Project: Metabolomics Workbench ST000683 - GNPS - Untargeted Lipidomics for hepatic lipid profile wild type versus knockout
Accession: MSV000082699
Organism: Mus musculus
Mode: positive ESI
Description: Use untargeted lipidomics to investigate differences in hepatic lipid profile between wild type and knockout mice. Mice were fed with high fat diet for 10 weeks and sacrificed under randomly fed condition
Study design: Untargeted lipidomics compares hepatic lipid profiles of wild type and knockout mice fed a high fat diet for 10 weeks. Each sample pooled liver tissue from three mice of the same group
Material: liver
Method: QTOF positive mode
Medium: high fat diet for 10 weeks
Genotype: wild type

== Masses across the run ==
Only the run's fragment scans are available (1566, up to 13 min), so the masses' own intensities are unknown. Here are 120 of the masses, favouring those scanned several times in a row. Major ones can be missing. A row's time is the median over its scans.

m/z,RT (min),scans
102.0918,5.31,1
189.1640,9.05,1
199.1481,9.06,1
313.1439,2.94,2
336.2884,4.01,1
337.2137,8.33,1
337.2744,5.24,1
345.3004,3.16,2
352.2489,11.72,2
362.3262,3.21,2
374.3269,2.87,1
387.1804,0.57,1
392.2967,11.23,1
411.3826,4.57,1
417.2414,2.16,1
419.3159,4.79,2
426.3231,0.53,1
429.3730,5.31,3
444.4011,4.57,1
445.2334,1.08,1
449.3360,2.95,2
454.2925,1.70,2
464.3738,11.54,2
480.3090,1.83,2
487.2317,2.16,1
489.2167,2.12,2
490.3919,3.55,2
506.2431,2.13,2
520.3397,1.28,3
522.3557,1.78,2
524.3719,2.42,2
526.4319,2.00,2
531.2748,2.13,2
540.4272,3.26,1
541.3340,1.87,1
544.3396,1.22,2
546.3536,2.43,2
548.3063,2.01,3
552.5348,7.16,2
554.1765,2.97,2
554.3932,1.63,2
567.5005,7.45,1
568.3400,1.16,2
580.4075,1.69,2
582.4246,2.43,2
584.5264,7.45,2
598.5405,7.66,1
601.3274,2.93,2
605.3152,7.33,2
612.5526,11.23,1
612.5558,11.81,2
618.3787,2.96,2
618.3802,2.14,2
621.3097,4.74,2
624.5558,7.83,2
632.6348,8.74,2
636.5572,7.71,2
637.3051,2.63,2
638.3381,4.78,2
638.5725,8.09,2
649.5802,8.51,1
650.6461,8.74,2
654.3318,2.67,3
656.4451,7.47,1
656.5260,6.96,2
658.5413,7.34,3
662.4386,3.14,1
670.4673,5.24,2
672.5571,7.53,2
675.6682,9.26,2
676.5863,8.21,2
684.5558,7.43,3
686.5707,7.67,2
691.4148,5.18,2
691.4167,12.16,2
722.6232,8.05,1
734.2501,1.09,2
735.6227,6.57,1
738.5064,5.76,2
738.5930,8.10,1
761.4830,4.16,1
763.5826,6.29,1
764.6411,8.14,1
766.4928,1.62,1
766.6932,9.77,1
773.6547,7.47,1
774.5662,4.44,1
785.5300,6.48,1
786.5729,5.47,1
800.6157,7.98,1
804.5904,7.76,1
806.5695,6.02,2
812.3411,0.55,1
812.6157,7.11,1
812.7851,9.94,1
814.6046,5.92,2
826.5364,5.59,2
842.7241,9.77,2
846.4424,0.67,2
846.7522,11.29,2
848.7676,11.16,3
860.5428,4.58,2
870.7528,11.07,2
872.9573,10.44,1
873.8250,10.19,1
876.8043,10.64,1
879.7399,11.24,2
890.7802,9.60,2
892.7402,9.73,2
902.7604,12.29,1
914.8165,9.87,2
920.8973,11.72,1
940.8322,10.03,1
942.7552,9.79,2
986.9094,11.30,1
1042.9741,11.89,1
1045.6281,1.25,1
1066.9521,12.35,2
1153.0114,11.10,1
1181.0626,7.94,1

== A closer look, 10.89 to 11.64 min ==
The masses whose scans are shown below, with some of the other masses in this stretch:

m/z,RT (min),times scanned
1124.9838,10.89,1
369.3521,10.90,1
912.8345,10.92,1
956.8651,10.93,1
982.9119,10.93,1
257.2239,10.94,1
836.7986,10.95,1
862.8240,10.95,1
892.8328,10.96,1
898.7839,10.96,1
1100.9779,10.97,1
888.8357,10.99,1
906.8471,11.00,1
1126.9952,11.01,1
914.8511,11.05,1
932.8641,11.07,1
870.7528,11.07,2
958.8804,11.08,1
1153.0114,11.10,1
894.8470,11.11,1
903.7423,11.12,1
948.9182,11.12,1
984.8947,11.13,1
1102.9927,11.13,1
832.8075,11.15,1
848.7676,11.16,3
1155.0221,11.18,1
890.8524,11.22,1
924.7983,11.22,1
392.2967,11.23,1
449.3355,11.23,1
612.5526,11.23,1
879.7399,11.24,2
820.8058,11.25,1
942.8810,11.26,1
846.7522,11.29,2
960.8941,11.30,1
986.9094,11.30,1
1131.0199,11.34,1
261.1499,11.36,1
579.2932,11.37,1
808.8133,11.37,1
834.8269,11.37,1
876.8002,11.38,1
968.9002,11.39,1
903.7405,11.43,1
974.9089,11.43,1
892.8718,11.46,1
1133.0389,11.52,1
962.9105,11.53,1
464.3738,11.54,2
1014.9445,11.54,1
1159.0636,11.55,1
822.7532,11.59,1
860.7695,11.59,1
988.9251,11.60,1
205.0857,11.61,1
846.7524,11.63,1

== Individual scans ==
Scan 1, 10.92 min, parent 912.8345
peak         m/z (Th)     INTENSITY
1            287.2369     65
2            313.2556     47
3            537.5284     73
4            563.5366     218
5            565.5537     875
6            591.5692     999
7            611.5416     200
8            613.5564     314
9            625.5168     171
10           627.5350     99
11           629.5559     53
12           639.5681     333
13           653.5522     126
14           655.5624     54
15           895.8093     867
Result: Peaks explained: 591.5692 C39H75O3+, 565.5537 C37H73O3+. Ion C59H110NO5+, likely [M+NH4]+ of C59H106O5; structure open. (p = 0.99) Likely class: Glycerolipids.

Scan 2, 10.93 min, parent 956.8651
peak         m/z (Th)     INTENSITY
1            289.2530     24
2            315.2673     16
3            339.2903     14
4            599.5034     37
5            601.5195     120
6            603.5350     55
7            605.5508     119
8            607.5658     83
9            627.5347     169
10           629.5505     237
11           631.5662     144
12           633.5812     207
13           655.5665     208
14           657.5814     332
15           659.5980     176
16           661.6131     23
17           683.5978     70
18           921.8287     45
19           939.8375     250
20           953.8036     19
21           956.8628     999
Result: triacylglycerol; TG 58:4; C61H110O6; [M+NH4]+. Only the total of carbons and double bonds is known.

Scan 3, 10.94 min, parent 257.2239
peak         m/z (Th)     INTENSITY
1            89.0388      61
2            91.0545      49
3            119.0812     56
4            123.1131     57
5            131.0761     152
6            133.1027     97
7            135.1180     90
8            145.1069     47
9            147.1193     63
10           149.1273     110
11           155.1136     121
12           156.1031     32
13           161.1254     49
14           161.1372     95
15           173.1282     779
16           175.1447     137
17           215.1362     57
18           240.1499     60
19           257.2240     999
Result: Formula candidates: C14H29N2O2+, score 0.11.

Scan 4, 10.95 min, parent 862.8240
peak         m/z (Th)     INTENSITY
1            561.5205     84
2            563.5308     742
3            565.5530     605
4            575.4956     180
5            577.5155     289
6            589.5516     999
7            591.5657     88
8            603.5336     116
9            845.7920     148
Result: Assigned product ions: 589.5516 C39H73O3+, 577.5155 C37H69O4+, 565.5530 C37H73O3+. The ion is C55H108NO5+. (p = 1.00) Likely class: Glycerolipids.

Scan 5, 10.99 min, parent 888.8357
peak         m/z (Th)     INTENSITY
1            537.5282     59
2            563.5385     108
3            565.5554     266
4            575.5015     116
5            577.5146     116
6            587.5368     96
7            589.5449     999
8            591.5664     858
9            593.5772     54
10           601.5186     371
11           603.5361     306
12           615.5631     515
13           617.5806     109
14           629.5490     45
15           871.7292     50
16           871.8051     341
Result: Assigned ions: 871.8051 C57H107O5+, 603.5361 C39H71O4+, 591.5664 C39H75O3+, 565.5554 C37H73O3+. The ion is C57H110NO5+. (p = 0.99) Likely class: Glycerolipids.

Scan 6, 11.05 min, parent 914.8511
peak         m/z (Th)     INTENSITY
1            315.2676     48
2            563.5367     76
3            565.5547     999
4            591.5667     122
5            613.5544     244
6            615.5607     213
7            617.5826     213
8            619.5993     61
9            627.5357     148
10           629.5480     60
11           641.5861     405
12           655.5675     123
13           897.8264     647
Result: Fragments: 897.8264 C59H109O5+, 641.5861 C43H77O3+, 613.5544 C41H73O3+, 565.5547 C37H73O3+. The ion is C59H112NO5+. (p = 0.99) Likely class: Glycerolipids.

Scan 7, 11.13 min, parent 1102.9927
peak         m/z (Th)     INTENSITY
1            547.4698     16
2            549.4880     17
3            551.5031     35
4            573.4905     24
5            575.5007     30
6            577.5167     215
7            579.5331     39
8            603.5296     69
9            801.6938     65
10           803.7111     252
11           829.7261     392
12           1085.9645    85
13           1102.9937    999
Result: Precursor loses NH3 to 1085.9645. Ion formula probably C69H132NO8+. (p = 0.67)

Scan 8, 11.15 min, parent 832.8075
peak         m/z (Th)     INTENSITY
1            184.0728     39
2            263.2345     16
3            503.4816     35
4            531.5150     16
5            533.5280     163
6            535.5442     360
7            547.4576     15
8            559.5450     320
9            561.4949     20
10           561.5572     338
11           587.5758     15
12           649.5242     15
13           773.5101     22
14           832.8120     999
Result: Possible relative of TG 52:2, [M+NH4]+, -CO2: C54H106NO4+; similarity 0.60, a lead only.

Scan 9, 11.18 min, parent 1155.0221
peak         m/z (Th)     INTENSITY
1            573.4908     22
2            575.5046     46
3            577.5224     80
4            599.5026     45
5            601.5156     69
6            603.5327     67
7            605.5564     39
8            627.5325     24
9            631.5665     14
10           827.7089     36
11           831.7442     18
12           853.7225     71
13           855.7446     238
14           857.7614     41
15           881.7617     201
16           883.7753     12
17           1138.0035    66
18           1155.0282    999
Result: Assigned product ions: 881.7617 C57H101O6+, 855.7446 C55H99O6+, 853.7225 C55H97O6+. Ion C73H136NO8+, likely [M+NH4]+ of C73H132O8; structure open. (p = 0.98). Likely class: Glycerolipids.
Candidates for C73H132O8 [M+NH4]+, with the chance of each: CCCCCC=CCC=CCCCCCCCC(=O)OCC(COC(=O)CCCCCCCC=CCC=CCCCCC)OC(=O)CCCCCCCC(CCCCCCCCC)OC(=O)CCCCCCCCCCCCCCC, p=0.22; CCCCCC=CCC=CCCCCCCCC(=O)OCC(COC(=O)CCCCCCCC=CCC=CCCCCC)OC(=O)CCCCCC(CCCCCCCCCCC)OC(=O)CCCCCCCCCCCCCCC, p=0.18; CCCCCC=CCC=CCCCCCCCC(=O)OCC(COC(=O)CCCCCCCC=CCC=CCCCCC)OC(=O)CCCC(CCCCCCCCCCCCC)OC(=O)CCCCCCCCCCCCCCC, p=0.13; none of these, p=0.47

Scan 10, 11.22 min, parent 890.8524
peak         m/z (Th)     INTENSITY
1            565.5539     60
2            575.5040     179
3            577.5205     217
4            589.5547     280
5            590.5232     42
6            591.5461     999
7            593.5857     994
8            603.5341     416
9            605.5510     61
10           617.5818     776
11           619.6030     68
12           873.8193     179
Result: Assigned product ions: 617.5818 C41H77O3+, 593.5857 C39H77O3+, 589.5547 C39H73O3+. Ion formula probably C57H112NO5+. (p = 0.56)

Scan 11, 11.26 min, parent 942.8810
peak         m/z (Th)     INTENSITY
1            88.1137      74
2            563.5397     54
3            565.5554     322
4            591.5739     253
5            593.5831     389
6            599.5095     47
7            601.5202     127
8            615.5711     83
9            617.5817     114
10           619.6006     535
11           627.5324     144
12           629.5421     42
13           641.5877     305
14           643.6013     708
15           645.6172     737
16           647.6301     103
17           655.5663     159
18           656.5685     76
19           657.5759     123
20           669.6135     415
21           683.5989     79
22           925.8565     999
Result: Precursor loses NH3 to 925.8565. Assigned ions: 925.8565 C61H113O5+, 645.6172 C43H81O3+. Ion formula probably C61H116NO5+.

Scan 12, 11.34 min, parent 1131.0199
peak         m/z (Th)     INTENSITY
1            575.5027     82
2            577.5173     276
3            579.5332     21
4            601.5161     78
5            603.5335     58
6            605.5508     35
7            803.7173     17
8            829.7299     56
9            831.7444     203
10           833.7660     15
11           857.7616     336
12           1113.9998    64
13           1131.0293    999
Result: Fragment formulas: 1113.9998 C71H133O8+, 857.7616 C55H101O6+, 831.7444 C53H99O6+. Ion C71H136NO8+, likely [M+NH4]+ of C71H132O8; structure open. (p = 0.85) Likely class: Glycerolipids.

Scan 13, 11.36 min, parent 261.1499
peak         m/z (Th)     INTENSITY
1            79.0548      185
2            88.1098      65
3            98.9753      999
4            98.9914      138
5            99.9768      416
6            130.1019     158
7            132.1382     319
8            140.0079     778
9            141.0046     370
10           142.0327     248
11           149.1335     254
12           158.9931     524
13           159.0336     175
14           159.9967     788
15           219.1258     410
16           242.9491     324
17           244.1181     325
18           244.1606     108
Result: Fragments with one fitting formula: 149.1335 C11H17+, 79.0548 C6H7+.

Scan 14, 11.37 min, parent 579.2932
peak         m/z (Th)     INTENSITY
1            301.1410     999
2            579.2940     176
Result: Ion formula probably C32H44NaO8+. (p = 0.82)

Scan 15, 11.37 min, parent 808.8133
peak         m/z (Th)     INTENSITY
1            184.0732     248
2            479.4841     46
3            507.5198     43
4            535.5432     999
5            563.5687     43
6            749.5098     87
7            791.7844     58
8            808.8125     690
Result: Ion C52H106NO4+, likely [M+NH4]+ of C52H102O4; structure open. A better scan would help confirm this. (p = 0.76).
Candidates for C52H102O4 [M+NH4]+, with the chance of each: 2-hexadecanoyloxyicosyl hexadecanoate, CCCCCCCCCCCCCCCCCCC(COC(=O)CCCCCCCCCCCCCCC)OC(=O)CCCCCCCCCCCCCCC, p=0.10; none of these, p=0.90

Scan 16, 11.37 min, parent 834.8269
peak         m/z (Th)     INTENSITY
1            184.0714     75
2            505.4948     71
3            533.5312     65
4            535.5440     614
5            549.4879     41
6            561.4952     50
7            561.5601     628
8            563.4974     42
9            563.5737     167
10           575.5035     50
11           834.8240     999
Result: Assigned product ions: 563.5737 C38H75O2+, 561.5601 C38H73O2+, 535.5440 C36H71O2+. Ion formula probably C54H108NO4+. (p = 0.63)

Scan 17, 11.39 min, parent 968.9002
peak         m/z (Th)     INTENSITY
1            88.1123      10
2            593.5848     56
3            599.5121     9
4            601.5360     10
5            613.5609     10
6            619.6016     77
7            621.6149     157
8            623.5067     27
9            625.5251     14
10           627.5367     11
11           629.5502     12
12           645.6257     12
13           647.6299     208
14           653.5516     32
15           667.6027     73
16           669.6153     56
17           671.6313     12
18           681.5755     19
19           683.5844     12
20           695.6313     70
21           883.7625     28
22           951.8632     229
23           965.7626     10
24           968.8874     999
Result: Ion formula probably C63H118NO5+. This ion alone may not settle the call. (p = 0.79)

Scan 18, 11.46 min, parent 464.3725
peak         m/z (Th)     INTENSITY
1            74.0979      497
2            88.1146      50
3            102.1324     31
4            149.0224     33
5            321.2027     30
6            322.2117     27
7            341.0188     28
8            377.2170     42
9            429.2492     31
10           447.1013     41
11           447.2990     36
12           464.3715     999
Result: Ion formula probably C28H50NO4+. A better scan would help confirm this.

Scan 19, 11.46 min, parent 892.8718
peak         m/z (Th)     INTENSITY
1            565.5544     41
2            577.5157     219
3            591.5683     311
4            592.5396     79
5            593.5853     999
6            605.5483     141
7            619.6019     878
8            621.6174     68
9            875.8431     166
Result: Assigned ions: 619.6019 C41H79O3+, 593.5853 C39H77O3+. Ion formula probably C57H114NO5+.

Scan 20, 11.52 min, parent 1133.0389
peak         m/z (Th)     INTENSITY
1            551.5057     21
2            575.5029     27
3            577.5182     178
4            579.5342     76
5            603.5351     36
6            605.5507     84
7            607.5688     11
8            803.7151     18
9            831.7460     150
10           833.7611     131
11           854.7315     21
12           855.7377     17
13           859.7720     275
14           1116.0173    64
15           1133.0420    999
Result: Precursor loses NH3 to 1116.0173. Fragments: 1116.0173 C71H135O8+, 859.7720 C55H103O6+, 833.7611 C53H101O6+, 831.7460 C53H99O6+. Tentatively CCCCCCCCC=CCCCCCCCC(=O)OCC(COC(=O)CCCCCCCCCCCCCCC)OC(=O)CCCCCCCCCCC(CCCCCC)OC(=O)CCCCCCCCCCCCCCC or a related isomer (C71H134O8, [M+NH4]+). (p = 0.53). Likely class: Glycerolipids.
Candidates for C71H134O8 [M+NH4]+, with the chance of each: CCCCCCCCC=CCCCCCCCC(=O)OCC(COC(=O)CCCCCCCCCCCCCCC)OC(=O)CCCCCCCCCCC(CCCCCC)OC(=O)CCCCCCCCCCCCCCC, p=0.36; CCCCCCCCC=CCCCCCCCC(=O)OCC(COC(=O)CCCCCCCCCCCCCCCCC)OC(=O)CCCCCCCCC(CCCCCC)OC(=O)CCCCCCCCCCCCCCC, p=0.17; CCCCCCCCC=CCCCCCCCC(=O)OC(COC(=O)CCCCCCCCCCCCCCC)COC(=O)CCCCCCCC(CCCCCCCCC)OC(=O)CCCCCCCCCCCCCCC (in silico), p=0.03; none of these, p=0.44

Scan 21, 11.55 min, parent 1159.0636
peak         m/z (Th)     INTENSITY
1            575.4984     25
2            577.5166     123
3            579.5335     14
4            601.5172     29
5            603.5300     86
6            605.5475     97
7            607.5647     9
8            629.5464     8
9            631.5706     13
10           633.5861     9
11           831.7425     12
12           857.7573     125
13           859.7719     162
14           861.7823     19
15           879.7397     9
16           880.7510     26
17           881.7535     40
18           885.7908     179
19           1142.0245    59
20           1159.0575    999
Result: Assigned ions: 885.7908 C57H105O6+, 859.7719 C55H103O6+, 857.7573 C55H101O6+. Ion C73H140NO8+, likely [M+NH4]+ of C73H136O8; structure open. (p = 0.96). Likely class: Glycerolipids.
Candidates for C73H136O8 [M+NH4]+, with the chance of each: CCCCCCCCC=CCCCCCCCC(=O)OCC(COC(=O)CCCCCCCCCCCCCCC)OC(=O)CCCCCCCC(CCCCCCCCC)OC(=O)CCCCCCCC=CCCCCCCCC, p=0.09; CCCCCC=CCC=CCCCCCCCC(=O)OCC(COC(=O)CCCCCCCCCCCCCCCCC)OC(=O)CCCCCCCC(CCCCCCCCC)OC(=O)CCCCCCCCCCCCCCC, p=0.05; CCCCCC=CCC=CCCCCCCCC(=O)OC(COC(=O)CCCCCCCCCCCCCCCCC)COC(=O)CCCCCCCC(CCCCCCCCC)OC(=O)CCCCCCCCCCCCCCC (in silico), p=0.03; none of these, p=0.83

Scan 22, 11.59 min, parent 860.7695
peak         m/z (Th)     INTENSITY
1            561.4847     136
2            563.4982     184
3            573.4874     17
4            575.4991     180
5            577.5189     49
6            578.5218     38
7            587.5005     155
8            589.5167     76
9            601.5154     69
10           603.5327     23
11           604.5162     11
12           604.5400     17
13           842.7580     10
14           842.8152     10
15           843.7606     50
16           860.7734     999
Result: Assigned ions: 587.5005 C38H67O4+, 575.4991 C37H67O4+. The ion is C54H102NO6+. (p = 1.00) Likely class: Glycerolipids.

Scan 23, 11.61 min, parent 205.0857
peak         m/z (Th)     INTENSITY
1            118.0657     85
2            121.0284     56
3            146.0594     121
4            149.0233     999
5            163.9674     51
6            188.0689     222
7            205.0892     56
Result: Precursor loses C4H8 to 149.0233. Fragments: 149.0233 C8H5O3+, 121.0284 C7H5O2+. Tentatively Monobutyl phthalate, CCCCOC(=O)c1ccccc1C(=O)O or a related isomer (C12H14O4, [M+H-H2O]+). (p = 0.63). Likely class: Benzene and substituted derivatives.
Candidates for C12H14O4 [M+H-H2O]+, with the chance of each: Monobutyl phthalate, CCCCOC(=O)c1ccccc1C(=O)O, p=0.40; none of these, p=0.60

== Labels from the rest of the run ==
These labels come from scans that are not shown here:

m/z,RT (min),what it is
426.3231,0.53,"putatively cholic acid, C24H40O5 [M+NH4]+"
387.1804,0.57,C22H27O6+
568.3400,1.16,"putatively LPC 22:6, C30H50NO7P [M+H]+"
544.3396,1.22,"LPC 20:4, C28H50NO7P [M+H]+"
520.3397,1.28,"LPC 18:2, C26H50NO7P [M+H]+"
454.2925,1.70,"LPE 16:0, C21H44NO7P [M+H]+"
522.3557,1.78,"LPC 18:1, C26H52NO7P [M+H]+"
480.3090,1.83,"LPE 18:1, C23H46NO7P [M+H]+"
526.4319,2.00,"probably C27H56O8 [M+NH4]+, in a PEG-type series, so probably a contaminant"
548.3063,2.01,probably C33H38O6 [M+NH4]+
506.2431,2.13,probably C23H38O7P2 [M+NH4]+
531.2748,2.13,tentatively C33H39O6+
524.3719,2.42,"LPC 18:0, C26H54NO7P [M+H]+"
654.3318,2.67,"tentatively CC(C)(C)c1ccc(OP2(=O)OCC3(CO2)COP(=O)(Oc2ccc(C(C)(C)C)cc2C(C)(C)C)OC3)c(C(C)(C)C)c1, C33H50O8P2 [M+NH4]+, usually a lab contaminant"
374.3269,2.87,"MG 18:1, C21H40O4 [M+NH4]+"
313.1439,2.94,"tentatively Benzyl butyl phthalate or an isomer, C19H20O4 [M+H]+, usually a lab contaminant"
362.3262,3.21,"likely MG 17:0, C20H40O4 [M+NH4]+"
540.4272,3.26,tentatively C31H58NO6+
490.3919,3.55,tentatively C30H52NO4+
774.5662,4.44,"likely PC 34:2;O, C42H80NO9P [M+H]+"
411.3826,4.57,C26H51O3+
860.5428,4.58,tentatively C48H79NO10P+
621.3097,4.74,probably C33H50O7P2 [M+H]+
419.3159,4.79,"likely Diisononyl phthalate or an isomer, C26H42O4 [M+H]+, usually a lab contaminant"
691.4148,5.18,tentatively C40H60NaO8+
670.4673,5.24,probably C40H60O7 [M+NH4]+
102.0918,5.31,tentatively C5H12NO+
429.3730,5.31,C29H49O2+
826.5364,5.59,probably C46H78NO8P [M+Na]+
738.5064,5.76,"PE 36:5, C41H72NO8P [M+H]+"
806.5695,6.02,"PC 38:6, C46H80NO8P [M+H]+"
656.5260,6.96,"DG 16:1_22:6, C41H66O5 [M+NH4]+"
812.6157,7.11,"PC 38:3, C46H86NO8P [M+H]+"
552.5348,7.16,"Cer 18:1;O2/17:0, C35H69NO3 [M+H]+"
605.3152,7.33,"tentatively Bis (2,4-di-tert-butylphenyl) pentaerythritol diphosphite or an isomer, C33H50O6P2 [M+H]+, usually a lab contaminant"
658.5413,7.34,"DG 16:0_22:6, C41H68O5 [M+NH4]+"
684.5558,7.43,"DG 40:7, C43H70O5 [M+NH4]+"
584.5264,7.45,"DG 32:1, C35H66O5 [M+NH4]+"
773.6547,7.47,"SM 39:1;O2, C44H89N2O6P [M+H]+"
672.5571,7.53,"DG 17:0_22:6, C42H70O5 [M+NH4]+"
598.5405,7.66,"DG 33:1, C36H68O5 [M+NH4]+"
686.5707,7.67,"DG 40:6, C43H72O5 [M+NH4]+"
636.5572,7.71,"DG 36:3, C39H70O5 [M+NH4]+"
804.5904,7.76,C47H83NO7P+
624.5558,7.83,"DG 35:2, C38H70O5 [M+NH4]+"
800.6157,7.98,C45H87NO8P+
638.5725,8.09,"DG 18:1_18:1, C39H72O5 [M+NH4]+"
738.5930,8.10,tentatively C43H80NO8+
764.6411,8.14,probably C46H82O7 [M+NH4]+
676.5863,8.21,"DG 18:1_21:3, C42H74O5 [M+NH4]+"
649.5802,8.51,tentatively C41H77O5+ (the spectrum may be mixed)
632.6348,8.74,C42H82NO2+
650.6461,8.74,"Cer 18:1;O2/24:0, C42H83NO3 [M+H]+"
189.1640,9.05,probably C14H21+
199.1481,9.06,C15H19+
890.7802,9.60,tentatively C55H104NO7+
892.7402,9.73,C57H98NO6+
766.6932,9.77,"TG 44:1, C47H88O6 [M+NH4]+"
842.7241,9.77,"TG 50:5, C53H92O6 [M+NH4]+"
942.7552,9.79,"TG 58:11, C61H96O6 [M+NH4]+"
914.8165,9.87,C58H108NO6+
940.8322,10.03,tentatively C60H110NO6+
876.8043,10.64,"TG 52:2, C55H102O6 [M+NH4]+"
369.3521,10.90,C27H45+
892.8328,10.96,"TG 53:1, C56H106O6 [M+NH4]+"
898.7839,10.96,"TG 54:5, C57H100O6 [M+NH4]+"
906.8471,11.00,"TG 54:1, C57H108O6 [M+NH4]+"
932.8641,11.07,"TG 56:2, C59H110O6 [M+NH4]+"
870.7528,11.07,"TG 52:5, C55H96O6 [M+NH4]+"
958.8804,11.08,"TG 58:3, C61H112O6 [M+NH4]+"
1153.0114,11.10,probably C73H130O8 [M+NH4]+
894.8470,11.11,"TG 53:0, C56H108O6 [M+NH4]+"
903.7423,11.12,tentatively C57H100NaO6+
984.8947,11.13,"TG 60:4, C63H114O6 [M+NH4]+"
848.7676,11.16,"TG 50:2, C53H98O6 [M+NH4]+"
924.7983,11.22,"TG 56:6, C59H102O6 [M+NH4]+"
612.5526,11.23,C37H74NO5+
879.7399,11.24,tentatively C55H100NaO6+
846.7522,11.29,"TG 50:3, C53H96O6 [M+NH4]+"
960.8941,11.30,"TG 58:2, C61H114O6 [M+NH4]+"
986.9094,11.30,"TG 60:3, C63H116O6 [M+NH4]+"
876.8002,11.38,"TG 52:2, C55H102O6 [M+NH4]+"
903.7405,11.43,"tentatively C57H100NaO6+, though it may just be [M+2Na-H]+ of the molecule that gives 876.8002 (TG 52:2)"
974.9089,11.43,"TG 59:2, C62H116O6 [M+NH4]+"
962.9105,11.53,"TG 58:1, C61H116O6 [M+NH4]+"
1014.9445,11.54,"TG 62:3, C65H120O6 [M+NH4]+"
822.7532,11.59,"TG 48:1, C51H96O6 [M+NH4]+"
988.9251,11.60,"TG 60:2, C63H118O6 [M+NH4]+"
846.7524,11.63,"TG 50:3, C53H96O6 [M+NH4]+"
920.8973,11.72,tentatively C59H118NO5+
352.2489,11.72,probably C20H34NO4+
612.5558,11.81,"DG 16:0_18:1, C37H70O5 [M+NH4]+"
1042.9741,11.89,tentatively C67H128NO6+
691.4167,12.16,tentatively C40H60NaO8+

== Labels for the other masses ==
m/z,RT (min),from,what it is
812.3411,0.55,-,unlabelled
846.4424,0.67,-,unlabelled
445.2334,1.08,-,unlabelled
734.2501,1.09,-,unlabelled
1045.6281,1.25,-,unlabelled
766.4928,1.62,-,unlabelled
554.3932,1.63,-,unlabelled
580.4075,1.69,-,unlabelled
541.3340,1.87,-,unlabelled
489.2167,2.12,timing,probably [M+H]+ of the molecule that gives 506.2431 (C23H38O7P2)
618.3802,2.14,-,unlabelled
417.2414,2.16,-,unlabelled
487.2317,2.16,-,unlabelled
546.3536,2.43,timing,probably [M+Na]+ of the molecule that gives 524.3719 (LPC 18:0)
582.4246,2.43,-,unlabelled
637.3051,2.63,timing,"probably [M+H]+ of the molecule that gives 654.3318 (C33H50O8P2), usually a lab contaminant"
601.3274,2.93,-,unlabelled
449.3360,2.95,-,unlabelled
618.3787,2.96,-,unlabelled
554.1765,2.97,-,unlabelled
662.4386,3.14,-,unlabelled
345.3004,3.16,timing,probably [M+H]+ of the molecule that gives 362.3262 (likely MG 17:0)
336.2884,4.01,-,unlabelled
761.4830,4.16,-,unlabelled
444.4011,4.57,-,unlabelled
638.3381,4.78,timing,probably [M+NH4]+ of the molecule that gives 621.3097 (C33H50O7P2)
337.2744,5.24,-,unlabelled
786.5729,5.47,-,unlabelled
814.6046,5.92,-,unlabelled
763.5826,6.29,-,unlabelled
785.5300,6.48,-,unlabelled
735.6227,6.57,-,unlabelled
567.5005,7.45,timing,probably [M+H]+ of the molecule that gives 584.5264 (DG 32:1)
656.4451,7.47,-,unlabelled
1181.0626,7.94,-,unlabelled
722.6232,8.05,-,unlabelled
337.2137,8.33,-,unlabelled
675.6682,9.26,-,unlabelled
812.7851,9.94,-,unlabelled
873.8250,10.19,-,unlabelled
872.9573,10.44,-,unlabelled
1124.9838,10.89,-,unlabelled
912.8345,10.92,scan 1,probably C59H106O5 [M+NH4]+
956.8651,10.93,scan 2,"TG 58:4, C61H110O6 [M+NH4]+"
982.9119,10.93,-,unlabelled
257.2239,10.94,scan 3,unlabelled
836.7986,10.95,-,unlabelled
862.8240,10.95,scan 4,C55H108NO5+
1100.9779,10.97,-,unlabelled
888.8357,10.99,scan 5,C57H110NO5+
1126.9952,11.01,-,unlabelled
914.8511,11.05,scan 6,C59H112NO5+
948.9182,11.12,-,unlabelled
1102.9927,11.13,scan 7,tentatively C69H132NO8+
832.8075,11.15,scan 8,unlabelled
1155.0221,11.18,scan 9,probably C73H132O8 [M+NH4]+
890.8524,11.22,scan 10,tentatively C57H112NO5+
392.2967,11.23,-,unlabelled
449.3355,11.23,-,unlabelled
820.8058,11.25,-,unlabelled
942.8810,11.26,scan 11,tentatively C61H116NO5+
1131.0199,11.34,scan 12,probably C71H132O8 [M+NH4]+
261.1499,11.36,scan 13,unlabelled
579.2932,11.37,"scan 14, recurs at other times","tentatively C32H44NaO8+ (perhaps background, or a peak's tail)"
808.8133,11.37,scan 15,probably C52H102O4 [M+NH4]+
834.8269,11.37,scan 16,tentatively C54H108NO4+
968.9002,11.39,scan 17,tentatively C63H118NO5+
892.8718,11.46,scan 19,tentatively C57H114NO5+
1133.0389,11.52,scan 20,"tentatively CCCCCCCCC=CCCCCCCCC(=O)OCC(COC(=O)CCCCCCCCCCCCCCC)OC(=O)CCCCCCCCCCC(CCCCCC)OC(=O)CCCCCCCCCCCCCCC or an isomer, C71H134O8 [M+NH4]+"
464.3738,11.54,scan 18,tentatively C28H50NO4+
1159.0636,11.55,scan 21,probably C73H136O8 [M+NH4]+
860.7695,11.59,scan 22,C54H102NO6+
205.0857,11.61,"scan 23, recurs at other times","tentatively Monobutyl phthalate or an isomer, C12H14O4 [M+H-H2O]+, usually a lab contaminant (perhaps background, or a peak's tail)"
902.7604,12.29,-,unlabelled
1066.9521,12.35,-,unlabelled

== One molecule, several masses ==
- At 2.13 min, 2 masses probably come from one molecule, C23H38O7P2: 506.2431 [M+NH4]+ and 489.2167 [M+H]+.
- At 2.42 min, 2 masses probably come from one molecule, LPC 18:0 (C26H54NO7P): 524.3719 [M+H]+ and 546.3536 [M+Na]+.
- At 2.67 min, 2 masses probably come from one molecule, tentatively CC(C)(C)c1ccc(OP2(=O)OCC3(CO2)COP(=O)(Oc2ccc(C(C)(C)C)cc2C(C)(C)C)OC3)c(C(C)(C)C)c1 (C33H50O8P2), usually a lab contaminant: 654.3318 [M+NH4]+ and 637.3051 [M+H]+.
- At 3.21 min, 2 masses probably come from one molecule, likely MG 17:0 (C20H40O4): 362.3262 [M+NH4]+ and 345.3004 [M+H]+.
- At 4.74 min, 2 masses probably come from one molecule, C33H50O7P2: 621.3097 [M+H]+ and 638.3381 [M+NH4]+.
- At 7.45 min, 2 masses probably come from one molecule, DG 32:1 (C35H66O5): 584.5264 [M+NH4]+ and 567.5005 [M+H]+.